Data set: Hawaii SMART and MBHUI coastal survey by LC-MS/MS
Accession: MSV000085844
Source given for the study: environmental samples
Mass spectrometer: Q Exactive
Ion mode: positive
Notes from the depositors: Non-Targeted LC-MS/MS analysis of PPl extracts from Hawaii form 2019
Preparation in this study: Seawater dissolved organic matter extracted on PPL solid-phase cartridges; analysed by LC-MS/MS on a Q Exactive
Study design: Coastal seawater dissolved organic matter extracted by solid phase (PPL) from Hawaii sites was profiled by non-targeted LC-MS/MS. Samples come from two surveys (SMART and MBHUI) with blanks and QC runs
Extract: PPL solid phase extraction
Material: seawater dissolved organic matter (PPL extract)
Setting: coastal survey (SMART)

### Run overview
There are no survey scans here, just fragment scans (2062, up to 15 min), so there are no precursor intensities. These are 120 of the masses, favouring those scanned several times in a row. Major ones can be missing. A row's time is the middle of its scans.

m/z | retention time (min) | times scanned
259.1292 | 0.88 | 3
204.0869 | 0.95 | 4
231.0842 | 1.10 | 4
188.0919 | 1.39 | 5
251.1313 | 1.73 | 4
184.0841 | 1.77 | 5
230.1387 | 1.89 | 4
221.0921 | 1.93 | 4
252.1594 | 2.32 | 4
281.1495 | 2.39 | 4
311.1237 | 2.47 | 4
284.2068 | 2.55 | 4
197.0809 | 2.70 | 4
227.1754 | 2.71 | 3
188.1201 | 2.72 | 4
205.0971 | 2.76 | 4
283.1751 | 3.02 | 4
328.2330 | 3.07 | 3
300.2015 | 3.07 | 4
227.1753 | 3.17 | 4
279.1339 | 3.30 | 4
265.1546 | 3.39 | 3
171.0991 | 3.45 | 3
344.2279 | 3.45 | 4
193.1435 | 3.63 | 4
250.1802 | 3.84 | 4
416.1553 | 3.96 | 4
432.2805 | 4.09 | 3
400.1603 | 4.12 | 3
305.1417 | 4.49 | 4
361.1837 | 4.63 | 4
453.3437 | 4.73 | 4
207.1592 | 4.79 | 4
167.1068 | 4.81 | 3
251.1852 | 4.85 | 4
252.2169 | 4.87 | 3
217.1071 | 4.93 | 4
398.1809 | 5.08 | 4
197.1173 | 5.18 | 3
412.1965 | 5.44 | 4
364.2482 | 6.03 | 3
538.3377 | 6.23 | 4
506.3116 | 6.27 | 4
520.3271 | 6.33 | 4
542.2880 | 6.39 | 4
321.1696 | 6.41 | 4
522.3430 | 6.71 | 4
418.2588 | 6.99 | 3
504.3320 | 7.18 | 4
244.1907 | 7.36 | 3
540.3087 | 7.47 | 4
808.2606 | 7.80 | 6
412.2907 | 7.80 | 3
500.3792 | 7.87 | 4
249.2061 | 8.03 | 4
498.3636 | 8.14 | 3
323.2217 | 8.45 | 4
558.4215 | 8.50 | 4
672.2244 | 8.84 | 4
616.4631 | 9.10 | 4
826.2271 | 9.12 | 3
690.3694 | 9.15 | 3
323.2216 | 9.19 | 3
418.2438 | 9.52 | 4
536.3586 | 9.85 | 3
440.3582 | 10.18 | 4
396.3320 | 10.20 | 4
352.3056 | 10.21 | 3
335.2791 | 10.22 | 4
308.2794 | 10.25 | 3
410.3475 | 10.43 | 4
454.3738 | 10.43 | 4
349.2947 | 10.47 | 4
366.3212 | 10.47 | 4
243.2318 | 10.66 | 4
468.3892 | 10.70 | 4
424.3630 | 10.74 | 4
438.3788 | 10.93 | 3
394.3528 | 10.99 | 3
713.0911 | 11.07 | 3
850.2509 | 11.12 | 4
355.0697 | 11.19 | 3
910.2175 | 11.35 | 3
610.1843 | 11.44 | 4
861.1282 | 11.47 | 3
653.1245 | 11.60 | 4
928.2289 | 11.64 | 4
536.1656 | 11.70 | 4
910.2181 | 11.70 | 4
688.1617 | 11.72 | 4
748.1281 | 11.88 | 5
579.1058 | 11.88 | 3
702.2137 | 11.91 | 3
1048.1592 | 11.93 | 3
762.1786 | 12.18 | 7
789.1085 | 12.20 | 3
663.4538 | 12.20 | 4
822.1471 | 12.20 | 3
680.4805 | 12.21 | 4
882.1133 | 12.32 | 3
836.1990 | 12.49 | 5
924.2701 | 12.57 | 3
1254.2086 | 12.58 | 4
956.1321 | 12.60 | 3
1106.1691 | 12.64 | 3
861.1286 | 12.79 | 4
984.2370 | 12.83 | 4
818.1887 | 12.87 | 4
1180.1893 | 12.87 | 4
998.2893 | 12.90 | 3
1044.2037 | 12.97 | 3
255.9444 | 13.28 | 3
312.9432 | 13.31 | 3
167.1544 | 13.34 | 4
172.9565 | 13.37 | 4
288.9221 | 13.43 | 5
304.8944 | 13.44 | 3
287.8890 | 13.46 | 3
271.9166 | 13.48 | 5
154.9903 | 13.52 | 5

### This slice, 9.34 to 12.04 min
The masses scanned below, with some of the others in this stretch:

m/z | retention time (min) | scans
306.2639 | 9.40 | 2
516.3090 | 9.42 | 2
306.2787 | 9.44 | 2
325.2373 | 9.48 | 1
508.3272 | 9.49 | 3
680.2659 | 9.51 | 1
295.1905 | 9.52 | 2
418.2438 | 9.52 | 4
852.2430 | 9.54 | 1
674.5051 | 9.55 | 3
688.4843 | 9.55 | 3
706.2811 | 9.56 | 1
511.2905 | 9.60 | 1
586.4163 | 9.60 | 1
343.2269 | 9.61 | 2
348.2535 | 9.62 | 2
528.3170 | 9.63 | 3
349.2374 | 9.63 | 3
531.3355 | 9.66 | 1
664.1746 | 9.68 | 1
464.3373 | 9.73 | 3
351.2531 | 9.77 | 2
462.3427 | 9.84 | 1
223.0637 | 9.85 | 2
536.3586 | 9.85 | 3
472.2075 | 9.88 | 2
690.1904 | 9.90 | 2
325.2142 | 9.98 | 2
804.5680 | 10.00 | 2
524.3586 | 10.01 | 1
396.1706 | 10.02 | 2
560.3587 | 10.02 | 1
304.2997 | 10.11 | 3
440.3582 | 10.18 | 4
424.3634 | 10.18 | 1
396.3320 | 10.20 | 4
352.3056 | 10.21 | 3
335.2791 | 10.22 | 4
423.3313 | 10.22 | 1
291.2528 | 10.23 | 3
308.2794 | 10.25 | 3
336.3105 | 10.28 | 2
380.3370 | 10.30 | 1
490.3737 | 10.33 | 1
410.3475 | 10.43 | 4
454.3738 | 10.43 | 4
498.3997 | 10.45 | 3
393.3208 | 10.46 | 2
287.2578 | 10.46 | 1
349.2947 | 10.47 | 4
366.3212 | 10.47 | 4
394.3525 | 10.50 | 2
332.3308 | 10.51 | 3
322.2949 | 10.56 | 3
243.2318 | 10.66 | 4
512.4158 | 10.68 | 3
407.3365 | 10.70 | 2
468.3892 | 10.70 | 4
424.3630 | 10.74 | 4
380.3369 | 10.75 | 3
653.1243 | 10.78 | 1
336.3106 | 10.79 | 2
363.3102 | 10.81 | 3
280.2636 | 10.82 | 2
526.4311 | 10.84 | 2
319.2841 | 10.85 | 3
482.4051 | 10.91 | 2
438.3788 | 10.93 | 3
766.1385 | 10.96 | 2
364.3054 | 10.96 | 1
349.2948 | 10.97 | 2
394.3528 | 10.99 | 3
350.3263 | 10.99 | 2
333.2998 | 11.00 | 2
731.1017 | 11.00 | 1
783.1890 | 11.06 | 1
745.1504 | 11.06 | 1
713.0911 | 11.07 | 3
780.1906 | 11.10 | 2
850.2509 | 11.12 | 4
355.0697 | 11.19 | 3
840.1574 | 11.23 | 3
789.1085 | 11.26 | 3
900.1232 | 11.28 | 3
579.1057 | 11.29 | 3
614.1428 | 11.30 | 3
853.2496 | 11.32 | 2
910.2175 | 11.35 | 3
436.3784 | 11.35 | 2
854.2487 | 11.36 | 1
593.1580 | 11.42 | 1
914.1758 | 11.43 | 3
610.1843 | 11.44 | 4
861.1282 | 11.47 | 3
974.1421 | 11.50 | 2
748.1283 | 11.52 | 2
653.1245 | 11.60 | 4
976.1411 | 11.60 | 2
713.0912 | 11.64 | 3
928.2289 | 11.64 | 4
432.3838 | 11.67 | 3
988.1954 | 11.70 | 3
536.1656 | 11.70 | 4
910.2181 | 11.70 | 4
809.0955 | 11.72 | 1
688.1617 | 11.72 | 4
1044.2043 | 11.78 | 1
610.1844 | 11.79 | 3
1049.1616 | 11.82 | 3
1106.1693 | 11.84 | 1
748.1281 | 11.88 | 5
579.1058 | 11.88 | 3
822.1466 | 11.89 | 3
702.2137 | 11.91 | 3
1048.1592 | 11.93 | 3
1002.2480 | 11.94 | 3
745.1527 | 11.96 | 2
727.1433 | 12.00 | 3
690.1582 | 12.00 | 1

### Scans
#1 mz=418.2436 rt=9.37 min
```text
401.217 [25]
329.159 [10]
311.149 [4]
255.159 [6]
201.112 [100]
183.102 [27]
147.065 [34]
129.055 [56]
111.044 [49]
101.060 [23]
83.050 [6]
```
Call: Level 3: C20H32O8 | [M+NH4]+ | (AA-BD)2 cylic or isomer | O1CCCCOC(=O)CCCCC(=O)OCCCCOC(=O)CCCCC1=O.
Peak formulas, by exact mass: m/z 401.217 C20H33O8+ | m/z 255.159 C14H23O4+ | m/z 201.112 C10H17O4+ | m/z 183.102 C10H15O3+ | m/z 147.065 C6H11O4+ | m/z 129.055 C6H9O3+ | m/z 111.044 C6H7O2+ | m/z 101.060 C5H9O2+ | m/z 83.050 C5H7O+

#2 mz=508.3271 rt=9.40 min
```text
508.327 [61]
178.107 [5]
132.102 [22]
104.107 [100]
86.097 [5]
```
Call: Ion formula C28H46NO7+; adduct and structure open. Estimated probability 0.93.
Peak formulas, by exact mass: m/z 508.327 C28H46NO7+ (precursor) | m/z 178.107 C7H16NO4+ | m/z 132.102 C6H14NO2+ | m/z 104.107 C5H14NO+ | m/z 86.097 C5H12N+

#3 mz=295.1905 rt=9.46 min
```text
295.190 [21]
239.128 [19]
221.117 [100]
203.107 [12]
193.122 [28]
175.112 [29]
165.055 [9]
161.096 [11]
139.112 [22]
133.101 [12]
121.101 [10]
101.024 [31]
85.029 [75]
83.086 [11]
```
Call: Ion C17H27O4+, likely [M+H]+ of C17H26O4; structure open. Estimated probability 0.86.
Peak formulas, by exact mass: m/z 295.190 C17H27O4+ (precursor) | m/z 239.128 C13H19O4+ | m/z 221.117 C13H17O3+ | m/z 193.122 C12H17O2+ | m/z 175.112 C12H15O+ | m/z 165.055 C9H9O3+ | m/z 161.096 C11H13O+ | m/z 139.112 C9H15O+ | m/z 133.101 C10H13+ | m/z 121.101 C9H13+ | m/z 101.024 C4H5O3+ | m/z 85.029 C4H5O2+ | m/z 83.086 C6H11+

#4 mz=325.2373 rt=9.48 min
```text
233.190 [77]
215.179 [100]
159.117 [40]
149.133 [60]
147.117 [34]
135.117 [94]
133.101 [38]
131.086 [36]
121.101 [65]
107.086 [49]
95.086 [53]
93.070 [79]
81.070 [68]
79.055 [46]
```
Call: Probably MG 16:3, C19H32O4, as [M+H]+. Estimated probability 0.87.
Peak formulas, by exact mass: m/z 233.190 C16H25O+ | m/z 215.179 C16H23+ | m/z 159.117 C12H15+ | m/z 149.133 C11H17+ | m/z 147.117 C11H15+ | m/z 135.117 C10H15+ | m/z 133.101 C10H13+ | m/z 131.086 C10H11+ | m/z 121.101 C9H13+ | m/z 107.086 C8H11+ | m/z 95.086 C7H11+ | m/z 93.070 C7H9+ | m/z 81.070 C6H9+ | m/z 79.055 C6H7+

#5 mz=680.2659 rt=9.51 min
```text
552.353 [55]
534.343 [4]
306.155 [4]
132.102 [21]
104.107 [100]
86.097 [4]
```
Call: By mass alone: 132.102 C6H14NO2+, 104.107 C5H14NO+. Commonly read as 104.107 (choline), though other structures fit.

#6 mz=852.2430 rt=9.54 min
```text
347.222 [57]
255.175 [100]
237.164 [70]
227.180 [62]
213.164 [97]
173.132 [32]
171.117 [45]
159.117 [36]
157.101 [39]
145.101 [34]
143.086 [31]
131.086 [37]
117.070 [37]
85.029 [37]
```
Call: By mass alone: 173.132 C13H17+, 171.117 C13H15+, 159.117 C12H15+, 157.101 C12H13+, 145.101 C11H13+, 143.086 C11H11+, 131.086 C10H11+, 117.070 C9H9+, 85.029 C4H5O2+.

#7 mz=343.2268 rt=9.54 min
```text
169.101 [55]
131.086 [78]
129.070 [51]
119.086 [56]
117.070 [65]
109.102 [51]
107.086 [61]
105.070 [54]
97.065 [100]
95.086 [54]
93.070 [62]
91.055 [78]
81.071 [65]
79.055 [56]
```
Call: Ion formula C22H31O3+; adduct and structure open. Estimated probability 1.00.
Peak formulas, by exact mass: m/z 169.101 C13H13+ | m/z 131.086 C10H11+ | m/z 129.070 C10H9+ | m/z 119.086 C9H11+ | m/z 117.070 C9H9+ | m/z 109.102 C8H13+ | m/z 107.086 C8H11+ | m/z 105.070 C8H9+ | m/z 97.065 C6H9O+ | m/z 95.086 C7H11+ | m/z 93.070 C7H9+ | m/z 91.055 C7H7+ | m/z 81.071 C6H9+ | m/z 79.055 C6H7+

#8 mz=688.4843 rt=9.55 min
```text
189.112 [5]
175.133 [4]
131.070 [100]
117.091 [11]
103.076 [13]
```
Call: Ion C33H70NO13+, likely [M+NH4]+ of C33H66O13; structure open. Estimated probability 0.98.
Peak formulas, by exact mass: m/z 189.112 C9H17O4+ | m/z 175.133 C9H19O3+ | m/z 131.070 C6H11O3+ | m/z 117.091 C6H13O2+ | m/z 103.076 C5H11O2+
Possible structures for C33H66O13 [M+NH4]+ (probability): 0.12 CC(O)COC(C)COC(C)COC(C)COC(C)COC(C)COC(C)COC(C)COC(C)COC(C)COC(C)C(=O)O (in silico) | 0.06 CC(O)COC(C)COC(C)COC(C)COC(C)COC(C)COC(C)COC(C)COC(C)COC(C)COCCC(=O)O | 0.82 not listed

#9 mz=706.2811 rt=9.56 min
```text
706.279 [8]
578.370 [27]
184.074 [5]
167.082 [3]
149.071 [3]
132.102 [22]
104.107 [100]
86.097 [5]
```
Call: By mass alone: 132.102 C6H14NO2+, 104.107 C5H14NO+, 86.097 C5H12N+. Commonly read as 104.107 (choline), though other structures fit.

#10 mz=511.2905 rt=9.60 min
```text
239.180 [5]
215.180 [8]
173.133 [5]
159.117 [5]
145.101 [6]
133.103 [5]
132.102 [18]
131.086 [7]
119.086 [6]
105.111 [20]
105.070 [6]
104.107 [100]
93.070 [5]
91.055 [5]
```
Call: Best ion formula, uncertain: C27H43O9+. This ion alone may not settle the call. Much of the strong signal is not assigned to this ion.

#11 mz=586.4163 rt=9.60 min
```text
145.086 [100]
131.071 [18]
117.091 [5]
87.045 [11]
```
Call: Ion C28H60NO11+, likely [M+NH4]+ of C28H56O11; structure open. Estimated probability 0.87.
Peak formulas, by exact mass: m/z 145.086 C7H13O3+ | m/z 131.071 C6H11O3+ | m/z 117.091 C6H13O2+ | m/z 87.045 C4H7O2+

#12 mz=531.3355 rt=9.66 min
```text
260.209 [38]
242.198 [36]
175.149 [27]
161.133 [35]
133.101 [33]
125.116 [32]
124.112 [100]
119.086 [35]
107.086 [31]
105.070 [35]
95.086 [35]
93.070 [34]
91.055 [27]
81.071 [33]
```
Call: Best ion formula, uncertain: C27H48NO9+. What was isolated is the M+1 isotope of that ion. Estimated probability 0.89.

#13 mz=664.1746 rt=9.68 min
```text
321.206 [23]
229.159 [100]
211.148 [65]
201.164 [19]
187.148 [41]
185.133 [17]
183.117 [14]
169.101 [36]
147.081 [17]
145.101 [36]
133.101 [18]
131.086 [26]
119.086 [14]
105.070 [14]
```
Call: By mass alone: 169.101 C13H13+, 145.101 C11H13+, 133.101 C10H13+, 131.086 C10H11+, 119.086 C9H11+, 105.070 C8H9+. Ranked ion formulas (unconfirmed): C36H30N3O8S+ 0.13.

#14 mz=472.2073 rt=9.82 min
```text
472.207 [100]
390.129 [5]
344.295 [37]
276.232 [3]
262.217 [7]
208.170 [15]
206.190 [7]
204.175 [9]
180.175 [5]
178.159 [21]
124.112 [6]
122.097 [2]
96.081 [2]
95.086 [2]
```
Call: By mass alone: 124.112 C8H14N+, 122.097 C8H12N+, 96.081 C6H10N+, 95.086 C7H11+.

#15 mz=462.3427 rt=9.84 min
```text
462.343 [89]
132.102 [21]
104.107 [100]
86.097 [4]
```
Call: Tentatively LDGCC 14:0, CCCCCCCCCCCCCC(=O)OCC(O)COC(OCC[N+](C)(C)C)C(=O)[O-] or a related isomer (C24H47NO7, [M+H]+). Estimated probability 0.63.
Peak formulas, by exact mass: m/z 462.343 C24H48NO7+ (precursor) | m/z 132.102 C6H14NO2+ | m/z 104.107 C5H14NO+

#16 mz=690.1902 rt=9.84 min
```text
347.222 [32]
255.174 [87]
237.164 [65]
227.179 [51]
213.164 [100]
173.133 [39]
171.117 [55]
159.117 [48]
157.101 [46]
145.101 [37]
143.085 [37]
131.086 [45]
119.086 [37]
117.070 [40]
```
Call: By mass alone: 173.133 C13H17+, 171.117 C13H15+, 159.117 C12H15+, 157.101 C12H13+, 145.101 C11H13+, 131.086 C10H11+, 119.086 C9H11+, 117.070 C9H9+.

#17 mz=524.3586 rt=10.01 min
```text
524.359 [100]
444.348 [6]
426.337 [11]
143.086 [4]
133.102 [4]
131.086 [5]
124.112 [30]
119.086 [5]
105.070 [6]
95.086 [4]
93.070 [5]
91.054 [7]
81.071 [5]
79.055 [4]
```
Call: Best ion formula, uncertain: C29H50NO7+. This ion alone may not settle the call. Estimated probability 0.78.
Peak formulas, by exact mass: m/z 524.359 C29H50NO7+ (precursor) | m/z 444.348 C28H46NO3+ | m/z 426.337 C28H44NO2+ | m/z 143.086 C11H11+ | m/z 133.102 C10H13+ | m/z 131.086 C10H11+ | m/z 124.112 C8H14N+ | m/z 119.086 C9H11+ | m/z 105.070 C8H9+ | m/z 95.086 C7H11+ | m/z 93.070 C7H9+ | m/z 91.054 C7H7+ | m/z 81.071 C6H9+ | m/z 79.055 C6H7+

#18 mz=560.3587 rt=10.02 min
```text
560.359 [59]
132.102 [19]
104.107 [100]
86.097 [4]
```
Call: Ranked ion formulas (unconfirmed): C32H50NO7+ 0.84. Under C32H50NO7+: fragment formulas: 132.102 C6H14NO2+, 104.107 C5H14NO+.

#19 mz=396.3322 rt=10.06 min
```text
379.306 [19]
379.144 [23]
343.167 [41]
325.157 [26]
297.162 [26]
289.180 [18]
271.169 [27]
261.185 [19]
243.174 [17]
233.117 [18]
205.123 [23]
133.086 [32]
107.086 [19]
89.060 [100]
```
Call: Ion C20H46NO6+, likely [M+NH4]+ of C20H42O6; structure open. Estimated probability 0.97.
Peak formulas, by exact mass: m/z 379.306 C20H43O6+ | m/z 133.086 C6H13O3+ | m/z 107.086 C8H11+ | m/z 89.060 C4H9O2+
Possible structures for C20H42O6 [M+NH4]+ (probability): 0.10 CCCCCCCCOCCOCCOCCOCCOCCOCC | 0.10 2-[2-[2-[2-(2-decoxyethoxy)ethoxy]ethoxy]ethoxy]ethanol, CCCCCCCCCCOCCOCCOCCOCCOCCO | 0.80 not listed

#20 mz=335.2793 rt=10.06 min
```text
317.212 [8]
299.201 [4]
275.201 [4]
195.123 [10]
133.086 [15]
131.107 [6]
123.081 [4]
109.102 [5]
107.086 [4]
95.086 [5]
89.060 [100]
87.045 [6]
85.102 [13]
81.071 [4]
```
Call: Ion C18H39O5+, likely [M+H]+ of C18H38O5; structure open. Estimated probability 0.94.
Peak formulas, by exact mass: m/z 195.123 C8H19O5+ | m/z 131.107 C7H15O2+ | m/z 123.081 C8H11O+ | m/z 109.102 C8H13+ | m/z 107.086 C8H11+ | m/z 95.086 C7H11+ | m/z 87.045 C4H7O2+ | m/z 85.102 C6H13+ | m/z 81.071 C6H9+

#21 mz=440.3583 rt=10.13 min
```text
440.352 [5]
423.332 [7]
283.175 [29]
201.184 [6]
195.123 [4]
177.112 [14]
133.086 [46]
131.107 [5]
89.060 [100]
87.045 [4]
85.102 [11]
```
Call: Ion C22H50NO7+, likely [M+NH4]+ of C22H46O7; structure open. Estimated probability 0.98.
Peak formulas, by exact mass: m/z 423.332 C22H47O7+ | m/z 283.175 C12H27O7+ | m/z 177.112 C8H17O4+ | m/z 133.086 C6H13O3+ | m/z 131.107 C7H15O2+ | m/z 89.060 C4H9O2+ | m/z 85.102 C6H13+
Possible structures for C22H46O7 [M+NH4]+ (probability): 0.44 CCCCCCCCCCOCCOCCOCCOCCOCCOCCO | 0.05 CC(C)CCCCCCCOCCOCCOCCOCCOCCOCCO | 0.51 not listed

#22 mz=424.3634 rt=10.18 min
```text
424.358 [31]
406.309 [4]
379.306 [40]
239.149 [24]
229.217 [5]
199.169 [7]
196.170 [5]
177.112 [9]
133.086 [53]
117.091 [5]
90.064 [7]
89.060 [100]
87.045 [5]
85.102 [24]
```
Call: Tentatively Laureth-5, CCCCCCCCCCCCOCCOCCOCCOCCOCCO or a related isomer (C22H46O6, [M+NH4]+). Estimated probability 0.68.
Peak formulas, by exact mass: m/z 379.306 C20H43O6+ | m/z 239.149 C10H23O6+ | m/z 229.217 C14H29O2+ | m/z 199.169 C12H23O2+ | m/z 196.170 C12H22NO+ | m/z 117.091 C6H13O2+ | m/z 87.045 C4H7O2+ | m/z 85.102 C6H13+

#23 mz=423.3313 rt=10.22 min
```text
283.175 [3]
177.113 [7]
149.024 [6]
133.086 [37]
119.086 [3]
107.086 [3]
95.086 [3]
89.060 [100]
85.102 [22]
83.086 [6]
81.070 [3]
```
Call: Comes out with scan 21, and together they fit one molecule, C22H46O7, as [M+NH4]+ there and [M+H]+ here. Tentatively CCCCCCCCCCOCCOCCOCCOCCOCCOCCO or a related isomer (C22H46O7, [M+H]+). Estimated probability 0.60.
Peak formulas, by exact mass: m/z 177.113 C8H17O4+ | m/z 133.086 C6H13O3+ | m/z 89.060 C4H9O2+ | m/z 85.102 C6H13+ | m/z 83.086 C6H11+

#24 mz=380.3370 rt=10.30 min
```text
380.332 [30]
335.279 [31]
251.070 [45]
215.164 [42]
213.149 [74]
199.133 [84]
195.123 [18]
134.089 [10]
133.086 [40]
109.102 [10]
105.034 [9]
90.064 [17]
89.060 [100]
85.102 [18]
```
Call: Tentatively 3,6,9,12-Tetraoxatetracosan-1-ol, CCCCCCCCCCCCOCCOCCOCCOCCO or a related isomer (C20H42O5, [M+NH4]+). Estimated probability 0.57. Class: Organooxygen compounds.
Peak formulas, by exact mass: m/z 335.279 C18H39O5+ | m/z 199.133 C11H19O3+ | m/z 195.123 C8H19O5+ | m/z 109.102 C8H13+ | m/z 85.102 C6H13+

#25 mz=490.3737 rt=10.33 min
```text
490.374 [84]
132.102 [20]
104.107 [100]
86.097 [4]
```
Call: [M+H]+ of C26H51NO7; probably LDGCC 16:0, CCCCCCCCCCCCCCCC(=O)OCC(O)COC(OCC[N+](C)(C)C)C(=O)[O-] or a near isomer. Estimated probability 0.84.
Peak formulas, by exact mass: m/z 490.374 C26H52NO7+ (precursor) | m/z 132.102 C6H14NO2+ | m/z 104.107 C5H14NO+ | m/z 86.097 C5H12N+

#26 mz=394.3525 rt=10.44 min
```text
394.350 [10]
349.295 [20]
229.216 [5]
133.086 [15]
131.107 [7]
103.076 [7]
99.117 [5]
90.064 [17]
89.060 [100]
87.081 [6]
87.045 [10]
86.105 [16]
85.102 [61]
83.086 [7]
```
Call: Ion C21H48NO5+, likely [M+NH4]+ of C21H44O5; structure open. A better scan would help confirm this. Estimated probability 0.81.
Peak formulas, by exact mass: m/z 394.350 C21H48NO5+ (precursor) | m/z 349.295 C19H41O5+ | m/z 131.107 C7H15O2+ | m/z 103.076 C5H11O2+ | m/z 99.117 C7H15+ | m/z 87.081 C5H11O+ | m/z 87.045 C4H7O2+ | m/z 85.102 C6H13+ | m/z 83.086 C6H11+

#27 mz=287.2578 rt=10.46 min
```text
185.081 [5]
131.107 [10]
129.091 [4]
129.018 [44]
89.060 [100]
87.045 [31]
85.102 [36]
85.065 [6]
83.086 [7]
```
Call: Ion C17H35O3+, likely [M+H]+ of C17H34O3; structure open. Estimated probability 0.73.
Peak formulas, by exact mass: m/z 131.107 C7H15O2+ | m/z 87.045 C4H7O2+ | m/z 85.102 C6H13+ | m/z 85.065 C5H9O+ | m/z 83.086 C6H11+
Possible structures for C17H34O3 [M+H]+ (probability): 0.44 1-[2-(2-prop-2-enoxyethoxy)ethoxy]decane, C=CCOCCOCCOCCCCCCCCCC | 0.56 not listed

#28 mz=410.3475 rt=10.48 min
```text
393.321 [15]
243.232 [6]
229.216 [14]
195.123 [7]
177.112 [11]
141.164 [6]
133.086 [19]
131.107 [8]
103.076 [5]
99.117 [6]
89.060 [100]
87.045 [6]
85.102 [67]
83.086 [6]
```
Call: Tentatively 2-[2-[2-[2-(2-undecoxyethoxy)ethoxy]ethoxy]ethoxy]ethanol, CCCCCCCCCCCOCCOCCOCCOCCOCCO or a related isomer (C21H44O6, [M+NH4]+). Estimated probability 0.51. Class: Organooxygen compounds.
Peak formulas, by exact mass: m/z 393.321 C21H45O6+ | m/z 195.123 C8H19O5+ | m/z 141.164 C10H21+ | m/z 131.107 C7H15O2+ | m/z 103.076 C5H11O2+ | m/z 99.117 C7H15+ | m/z 87.045 C4H7O2+ | m/z 85.102 C6H13+ | m/z 83.086 C6H11+

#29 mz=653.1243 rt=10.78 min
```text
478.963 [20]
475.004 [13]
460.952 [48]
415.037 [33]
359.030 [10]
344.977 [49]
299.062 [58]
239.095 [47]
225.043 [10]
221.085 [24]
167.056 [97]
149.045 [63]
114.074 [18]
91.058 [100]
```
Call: Likely siloxane background ion. Estimated probability 0.95.

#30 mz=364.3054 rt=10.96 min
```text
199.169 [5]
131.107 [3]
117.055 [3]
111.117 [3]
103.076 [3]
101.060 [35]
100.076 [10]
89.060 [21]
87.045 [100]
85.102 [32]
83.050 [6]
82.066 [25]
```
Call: Best ion formula, uncertain: C19H42NO5+. Estimated probability 0.82.
Peak formulas, by exact mass: m/z 199.169 C12H23O2+ | m/z 101.060 C5H9O2+ | m/z 87.045 C4H7O2+ | m/z 85.102 C6H13+ | m/z 83.050 C5H7O+

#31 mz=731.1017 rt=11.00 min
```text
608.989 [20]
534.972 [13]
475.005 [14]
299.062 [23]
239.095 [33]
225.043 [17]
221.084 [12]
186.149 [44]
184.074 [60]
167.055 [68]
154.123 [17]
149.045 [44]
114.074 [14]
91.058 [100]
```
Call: By mass alone: 149.045 C5H9O5+.

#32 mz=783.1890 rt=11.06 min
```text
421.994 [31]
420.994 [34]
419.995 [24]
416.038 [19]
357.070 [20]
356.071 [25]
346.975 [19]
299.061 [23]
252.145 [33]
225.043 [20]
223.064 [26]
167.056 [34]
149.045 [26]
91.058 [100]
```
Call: By mass alone: 149.045 C5H9O5+.

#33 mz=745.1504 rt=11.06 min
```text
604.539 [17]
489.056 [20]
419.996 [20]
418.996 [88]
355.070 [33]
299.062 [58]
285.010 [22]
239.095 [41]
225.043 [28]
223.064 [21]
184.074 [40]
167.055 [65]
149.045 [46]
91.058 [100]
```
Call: Likely siloxane background ion. Estimated probability 0.95.

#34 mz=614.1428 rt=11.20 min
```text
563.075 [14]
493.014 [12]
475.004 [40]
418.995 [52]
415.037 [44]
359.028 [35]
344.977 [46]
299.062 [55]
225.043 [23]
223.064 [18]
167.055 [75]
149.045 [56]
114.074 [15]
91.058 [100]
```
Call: Likely siloxane background ion. Estimated probability 0.95.

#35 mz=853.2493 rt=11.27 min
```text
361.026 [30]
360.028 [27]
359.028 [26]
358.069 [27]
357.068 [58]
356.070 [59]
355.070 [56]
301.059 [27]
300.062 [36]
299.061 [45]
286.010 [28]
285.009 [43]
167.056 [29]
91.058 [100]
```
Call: Not annotated.

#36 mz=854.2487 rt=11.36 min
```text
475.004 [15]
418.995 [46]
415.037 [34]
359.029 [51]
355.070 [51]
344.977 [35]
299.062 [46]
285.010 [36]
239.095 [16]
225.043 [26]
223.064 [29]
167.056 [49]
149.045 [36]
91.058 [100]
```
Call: Likely siloxane background ion. Estimated probability 0.95.

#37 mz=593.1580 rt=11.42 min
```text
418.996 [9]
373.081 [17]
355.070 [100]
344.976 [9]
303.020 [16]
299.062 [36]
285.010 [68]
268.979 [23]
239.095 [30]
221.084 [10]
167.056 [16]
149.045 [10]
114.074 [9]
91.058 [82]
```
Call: Likely siloxane background ion. Estimated probability 0.95.

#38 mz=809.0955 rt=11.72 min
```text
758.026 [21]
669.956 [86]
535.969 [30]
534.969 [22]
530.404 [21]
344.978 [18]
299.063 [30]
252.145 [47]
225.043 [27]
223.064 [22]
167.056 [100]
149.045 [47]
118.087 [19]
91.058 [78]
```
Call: By mass alone: 149.045 C5H9O5+, 118.087 C5H12NO2+.

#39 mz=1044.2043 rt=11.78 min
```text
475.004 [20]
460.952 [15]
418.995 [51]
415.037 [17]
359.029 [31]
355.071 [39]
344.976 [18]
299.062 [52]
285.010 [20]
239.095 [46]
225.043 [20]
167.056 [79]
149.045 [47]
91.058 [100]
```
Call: Likely siloxane background ion. Estimated probability 0.95.

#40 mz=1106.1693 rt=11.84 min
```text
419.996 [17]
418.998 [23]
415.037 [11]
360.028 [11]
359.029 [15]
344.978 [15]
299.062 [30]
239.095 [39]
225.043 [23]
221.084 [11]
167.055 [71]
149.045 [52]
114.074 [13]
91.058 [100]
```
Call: Likely siloxane background ion. Estimated probability 0.95.

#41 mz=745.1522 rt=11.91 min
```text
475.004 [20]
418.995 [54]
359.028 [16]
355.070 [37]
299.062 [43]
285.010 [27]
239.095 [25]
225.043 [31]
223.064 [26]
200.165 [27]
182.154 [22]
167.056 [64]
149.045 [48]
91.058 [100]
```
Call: Likely siloxane background ion. Estimated probability 0.95.

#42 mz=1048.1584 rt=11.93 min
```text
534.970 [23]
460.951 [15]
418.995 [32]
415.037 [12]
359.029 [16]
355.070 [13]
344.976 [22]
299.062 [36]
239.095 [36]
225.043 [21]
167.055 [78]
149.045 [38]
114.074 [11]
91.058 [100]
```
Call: Likely siloxane background ion. Estimated probability 0.95.

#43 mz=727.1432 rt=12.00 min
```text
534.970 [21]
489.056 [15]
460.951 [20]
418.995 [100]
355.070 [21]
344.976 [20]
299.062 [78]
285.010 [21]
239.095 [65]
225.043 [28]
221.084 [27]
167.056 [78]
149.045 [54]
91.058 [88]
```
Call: Likely siloxane background ion. Estimated probability 0.95.

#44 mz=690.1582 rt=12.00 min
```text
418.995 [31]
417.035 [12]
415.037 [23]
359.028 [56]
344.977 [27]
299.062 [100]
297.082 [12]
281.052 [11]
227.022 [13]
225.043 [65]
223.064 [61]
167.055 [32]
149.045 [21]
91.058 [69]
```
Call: By mass alone: 149.045 C5H9O5+.

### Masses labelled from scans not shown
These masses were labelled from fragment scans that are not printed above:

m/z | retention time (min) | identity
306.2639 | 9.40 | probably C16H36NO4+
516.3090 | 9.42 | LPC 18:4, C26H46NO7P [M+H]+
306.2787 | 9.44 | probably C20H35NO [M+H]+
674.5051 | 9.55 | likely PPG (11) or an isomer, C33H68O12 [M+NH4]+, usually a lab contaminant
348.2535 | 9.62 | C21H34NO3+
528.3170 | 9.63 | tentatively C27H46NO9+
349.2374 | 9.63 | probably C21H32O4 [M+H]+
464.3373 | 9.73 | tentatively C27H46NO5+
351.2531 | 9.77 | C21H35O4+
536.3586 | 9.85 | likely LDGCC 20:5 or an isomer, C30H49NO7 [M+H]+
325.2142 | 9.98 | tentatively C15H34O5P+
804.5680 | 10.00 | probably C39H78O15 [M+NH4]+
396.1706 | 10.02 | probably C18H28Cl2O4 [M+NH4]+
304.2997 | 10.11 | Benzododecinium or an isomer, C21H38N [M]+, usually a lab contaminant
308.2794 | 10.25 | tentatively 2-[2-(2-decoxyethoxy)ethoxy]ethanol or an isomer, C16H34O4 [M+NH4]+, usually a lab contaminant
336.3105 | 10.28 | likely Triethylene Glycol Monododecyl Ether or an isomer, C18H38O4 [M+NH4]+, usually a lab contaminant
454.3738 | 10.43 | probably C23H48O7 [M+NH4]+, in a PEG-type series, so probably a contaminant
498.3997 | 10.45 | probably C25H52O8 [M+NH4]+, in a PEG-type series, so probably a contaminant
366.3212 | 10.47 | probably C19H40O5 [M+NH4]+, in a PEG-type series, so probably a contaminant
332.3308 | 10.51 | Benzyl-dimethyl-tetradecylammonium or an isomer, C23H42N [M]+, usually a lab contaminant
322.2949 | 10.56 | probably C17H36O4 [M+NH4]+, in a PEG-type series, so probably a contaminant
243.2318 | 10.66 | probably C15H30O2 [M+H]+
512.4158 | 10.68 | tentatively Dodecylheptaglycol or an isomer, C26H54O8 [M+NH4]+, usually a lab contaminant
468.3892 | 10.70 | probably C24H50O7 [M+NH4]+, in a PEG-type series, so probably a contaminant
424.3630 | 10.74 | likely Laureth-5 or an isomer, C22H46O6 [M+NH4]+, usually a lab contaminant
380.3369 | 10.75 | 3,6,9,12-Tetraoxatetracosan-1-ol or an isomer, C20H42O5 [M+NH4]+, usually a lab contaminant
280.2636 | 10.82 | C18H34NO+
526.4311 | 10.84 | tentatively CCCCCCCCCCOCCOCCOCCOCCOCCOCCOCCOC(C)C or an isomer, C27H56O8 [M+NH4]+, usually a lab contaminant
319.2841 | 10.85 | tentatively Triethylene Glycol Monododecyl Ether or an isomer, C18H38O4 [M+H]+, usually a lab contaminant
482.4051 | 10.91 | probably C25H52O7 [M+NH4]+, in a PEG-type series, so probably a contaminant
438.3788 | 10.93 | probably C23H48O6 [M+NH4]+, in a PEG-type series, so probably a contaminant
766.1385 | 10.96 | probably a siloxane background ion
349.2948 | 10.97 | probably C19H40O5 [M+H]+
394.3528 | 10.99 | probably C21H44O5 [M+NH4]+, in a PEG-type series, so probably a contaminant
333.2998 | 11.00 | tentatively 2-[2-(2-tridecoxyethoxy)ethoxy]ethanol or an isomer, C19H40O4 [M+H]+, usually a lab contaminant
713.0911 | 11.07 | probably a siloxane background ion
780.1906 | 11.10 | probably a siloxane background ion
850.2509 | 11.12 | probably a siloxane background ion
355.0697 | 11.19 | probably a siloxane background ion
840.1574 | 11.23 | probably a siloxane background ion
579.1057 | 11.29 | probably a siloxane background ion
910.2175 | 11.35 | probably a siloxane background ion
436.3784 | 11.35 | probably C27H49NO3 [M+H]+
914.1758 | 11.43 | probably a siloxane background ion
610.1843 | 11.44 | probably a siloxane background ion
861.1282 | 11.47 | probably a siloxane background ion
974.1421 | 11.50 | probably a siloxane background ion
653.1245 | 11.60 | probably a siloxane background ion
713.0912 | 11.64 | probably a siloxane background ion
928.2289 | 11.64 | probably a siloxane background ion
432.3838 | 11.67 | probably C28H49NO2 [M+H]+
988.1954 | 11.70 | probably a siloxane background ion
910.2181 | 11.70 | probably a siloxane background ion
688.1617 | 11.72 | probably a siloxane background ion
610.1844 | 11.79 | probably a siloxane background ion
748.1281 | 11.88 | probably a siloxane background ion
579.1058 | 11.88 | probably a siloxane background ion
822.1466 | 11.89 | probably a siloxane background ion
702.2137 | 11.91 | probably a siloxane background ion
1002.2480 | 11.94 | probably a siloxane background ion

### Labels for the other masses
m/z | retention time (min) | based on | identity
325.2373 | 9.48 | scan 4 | likely MG 16:3, C19H32O4 [M+H]+
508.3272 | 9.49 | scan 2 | C28H46NO7+
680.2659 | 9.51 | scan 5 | unlabelled
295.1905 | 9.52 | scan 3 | probably C17H26O4 [M+H]+
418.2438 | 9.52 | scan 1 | tentatively (AA-BD)2 cylic or an isomer, C20H32O8 [M+NH4]+, usually a lab contaminant
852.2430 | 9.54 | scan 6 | unlabelled
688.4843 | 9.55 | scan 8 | probably C33H66O13 [M+NH4]+
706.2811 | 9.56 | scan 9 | unlabelled
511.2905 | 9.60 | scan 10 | tentatively C27H43O9+ (the spectrum may be mixed)
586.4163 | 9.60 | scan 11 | probably C28H56O11 [M+NH4]+
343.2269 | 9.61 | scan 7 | C22H31O3+
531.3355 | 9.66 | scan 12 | perhaps an isotope peak of C27H48NO9+
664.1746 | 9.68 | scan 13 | unlabelled
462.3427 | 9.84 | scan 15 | tentatively LDGCC 14:0 or an isomer, C24H47NO7 [M+H]+
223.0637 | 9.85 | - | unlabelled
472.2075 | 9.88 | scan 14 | unlabelled
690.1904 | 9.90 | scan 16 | unlabelled
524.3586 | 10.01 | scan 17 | tentatively C29H50NO7+
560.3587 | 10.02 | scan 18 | unlabelled
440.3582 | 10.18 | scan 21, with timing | probably [M+NH4]+ of the molecule that gives 423.3313 (tentatively CCCCCCCCCCOCCOCCOCCOCCOCCOCCO or an isomer), usually a lab contaminant
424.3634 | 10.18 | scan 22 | tentatively Laureth-5 or an isomer, C22H46O6 [M+NH4]+, usually a lab contaminant
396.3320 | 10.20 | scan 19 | probably C20H42O6 [M+NH4]+, in a PEG-type series, so probably a contaminant
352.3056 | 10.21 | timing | probably [M+NH4]+ of the molecule that gives 335.2791 (C18H38O5), in a PEG-type series, so probably a contaminant
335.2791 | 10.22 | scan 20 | probably C18H38O5 [M+H]+, in a PEG-type series, so probably a contaminant
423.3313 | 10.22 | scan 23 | tentatively CCCCCCCCCCOCCOCCOCCOCCOCCOCCO or an isomer, C22H46O7 [M+H]+, usually a lab contaminant
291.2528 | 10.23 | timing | probably [M+H]+ of the molecule that gives 308.2794 (tentatively 2-[2-(2-decoxyethoxy)ethoxy]ethanol or an isomer), usually a lab contaminant
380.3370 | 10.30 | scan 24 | tentatively 3,6,9,12-Tetraoxatetracosan-1-ol or an isomer, C20H42O5 [M+NH4]+, usually a lab contaminant
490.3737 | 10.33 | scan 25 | likely LDGCC 16:0 or an isomer, C26H51NO7 [M+H]+
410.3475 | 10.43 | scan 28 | tentatively 2-[2-[2-[2-(2-undecoxyethoxy)ethoxy]ethoxy]ethoxy]ethanol or an isomer, C21H44O6 [M+NH4]+, usually a lab contaminant
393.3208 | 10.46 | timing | probably [M+H]+ of the molecule that gives 410.3475 (C21H44O6), usually a lab contaminant
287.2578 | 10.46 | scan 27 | probably C17H34O3 [M+H]+
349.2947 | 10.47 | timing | probably [M+H]+ of the molecule that gives 366.3212 (C19H40O5), in a PEG-type series, so probably a contaminant
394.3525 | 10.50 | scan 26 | probably C21H44O5 [M+NH4]+, in a PEG-type series, so probably a contaminant
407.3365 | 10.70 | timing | probably [M+H]+ of the molecule that gives 424.3630 (likely Laureth-5 or an isomer), usually a lab contaminant
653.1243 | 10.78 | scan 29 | probably a siloxane background ion
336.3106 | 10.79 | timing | probably [M+NH4]+ of the molecule that gives 319.2841 (tentatively Triethylene Glycol Monododecyl Ether or an isomer), usually a lab contaminant
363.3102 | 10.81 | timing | probably [M+H]+ of the molecule that gives 380.3369 (3,6,9,12-Tetraoxatetracosan-1-ol or an isomer), usually a lab contaminant
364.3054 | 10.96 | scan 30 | tentatively C19H42NO5+
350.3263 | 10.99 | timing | probably [M+NH4]+ of the molecule that gives 333.2998 (tentatively 2-[2-(2-tridecoxyethoxy)ethoxy]ethanol or an isomer), usually a lab contaminant
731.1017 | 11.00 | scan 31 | unlabelled
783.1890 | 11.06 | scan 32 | unlabelled
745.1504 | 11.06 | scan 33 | probably a siloxane background ion
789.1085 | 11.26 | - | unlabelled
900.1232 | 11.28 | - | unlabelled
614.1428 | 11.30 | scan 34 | probably a siloxane background ion
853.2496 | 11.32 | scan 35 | unlabelled
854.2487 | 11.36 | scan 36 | probably a siloxane background ion
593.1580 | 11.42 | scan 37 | probably a siloxane background ion
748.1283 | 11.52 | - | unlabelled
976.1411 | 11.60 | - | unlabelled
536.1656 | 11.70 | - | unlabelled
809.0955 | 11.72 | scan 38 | unlabelled
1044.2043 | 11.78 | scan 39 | probably a siloxane background ion
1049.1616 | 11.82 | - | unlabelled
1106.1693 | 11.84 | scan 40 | probably a siloxane background ion
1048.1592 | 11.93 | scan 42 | probably a siloxane background ion
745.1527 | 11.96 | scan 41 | probably a siloxane background ion
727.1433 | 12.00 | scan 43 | probably a siloxane background ion
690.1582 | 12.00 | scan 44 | unlabelled

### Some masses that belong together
- At 10.22 min, 2 masses probably come from one molecule, C18H38O5, in a PEG-type series, so probably a contaminant: 335.2791 [M+H]+ and 352.3056 [M+NH4]+.
- At 10.22 min, 2 masses probably come from one molecule, tentatively CCCCCCCCCCOCCOCCOCCOCCOCCOCCO or an isomer (C22H46O7), usually a lab contaminant: 423.3313 [M+H]+ and 440.3582 [M+NH4]+.
- At 10.25 min, 2 masses probably come from one molecule, tentatively 2-[2-(2-decoxyethoxy)ethoxy]ethanol or an isomer (C16H34O4), usually a lab contaminant: 308.2794 [M+NH4]+ and 291.2528 [M+H]+.
- At 10.43 min, 2 masses probably come from one molecule, tentatively 2-[2-[2-[2-(2-undecoxyethoxy)ethoxy]ethoxy]ethoxy]ethanol or an isomer (C21H44O6), usually a lab contaminant: 410.3475 [M+NH4]+ and 393.3208 [M+H]+.
- At 10.47 min, 2 masses probably come from one molecule, C19H40O5, in a PEG-type series, so probably a contaminant: 366.3212 [M+NH4]+ and 349.2947 [M+H]+.
- At 10.74 min, 2 masses probably come from one molecule, likely Laureth-5 or an isomer (C22H46O6), usually a lab contaminant: 424.3630 [M+NH4]+ and 407.3365 [M+H]+.
- At 10.75 min, 2 masses probably come from one molecule, 3,6,9,12-Tetraoxatetracosan-1-ol or an isomer (C20H42O5), usually a lab contaminant: 380.3369 [M+NH4]+ and 363.3102 [M+H]+.
- At 10.85 min, 2 masses probably come from one molecule, tentatively Triethylene Glycol Monododecyl Ether or an isomer (C18H38O4), usually a lab contaminant: 319.2841 [M+H]+ and 336.3106 [M+NH4]+.
- At 11.00 min, 2 masses probably come from one molecule, tentatively 2-[2-(2-tridecoxyethoxy)ethoxy]ethanol or an isomer (C19H40O4), usually a lab contaminant: 333.2998 [M+H]+ and 350.3263 [M+NH4]+.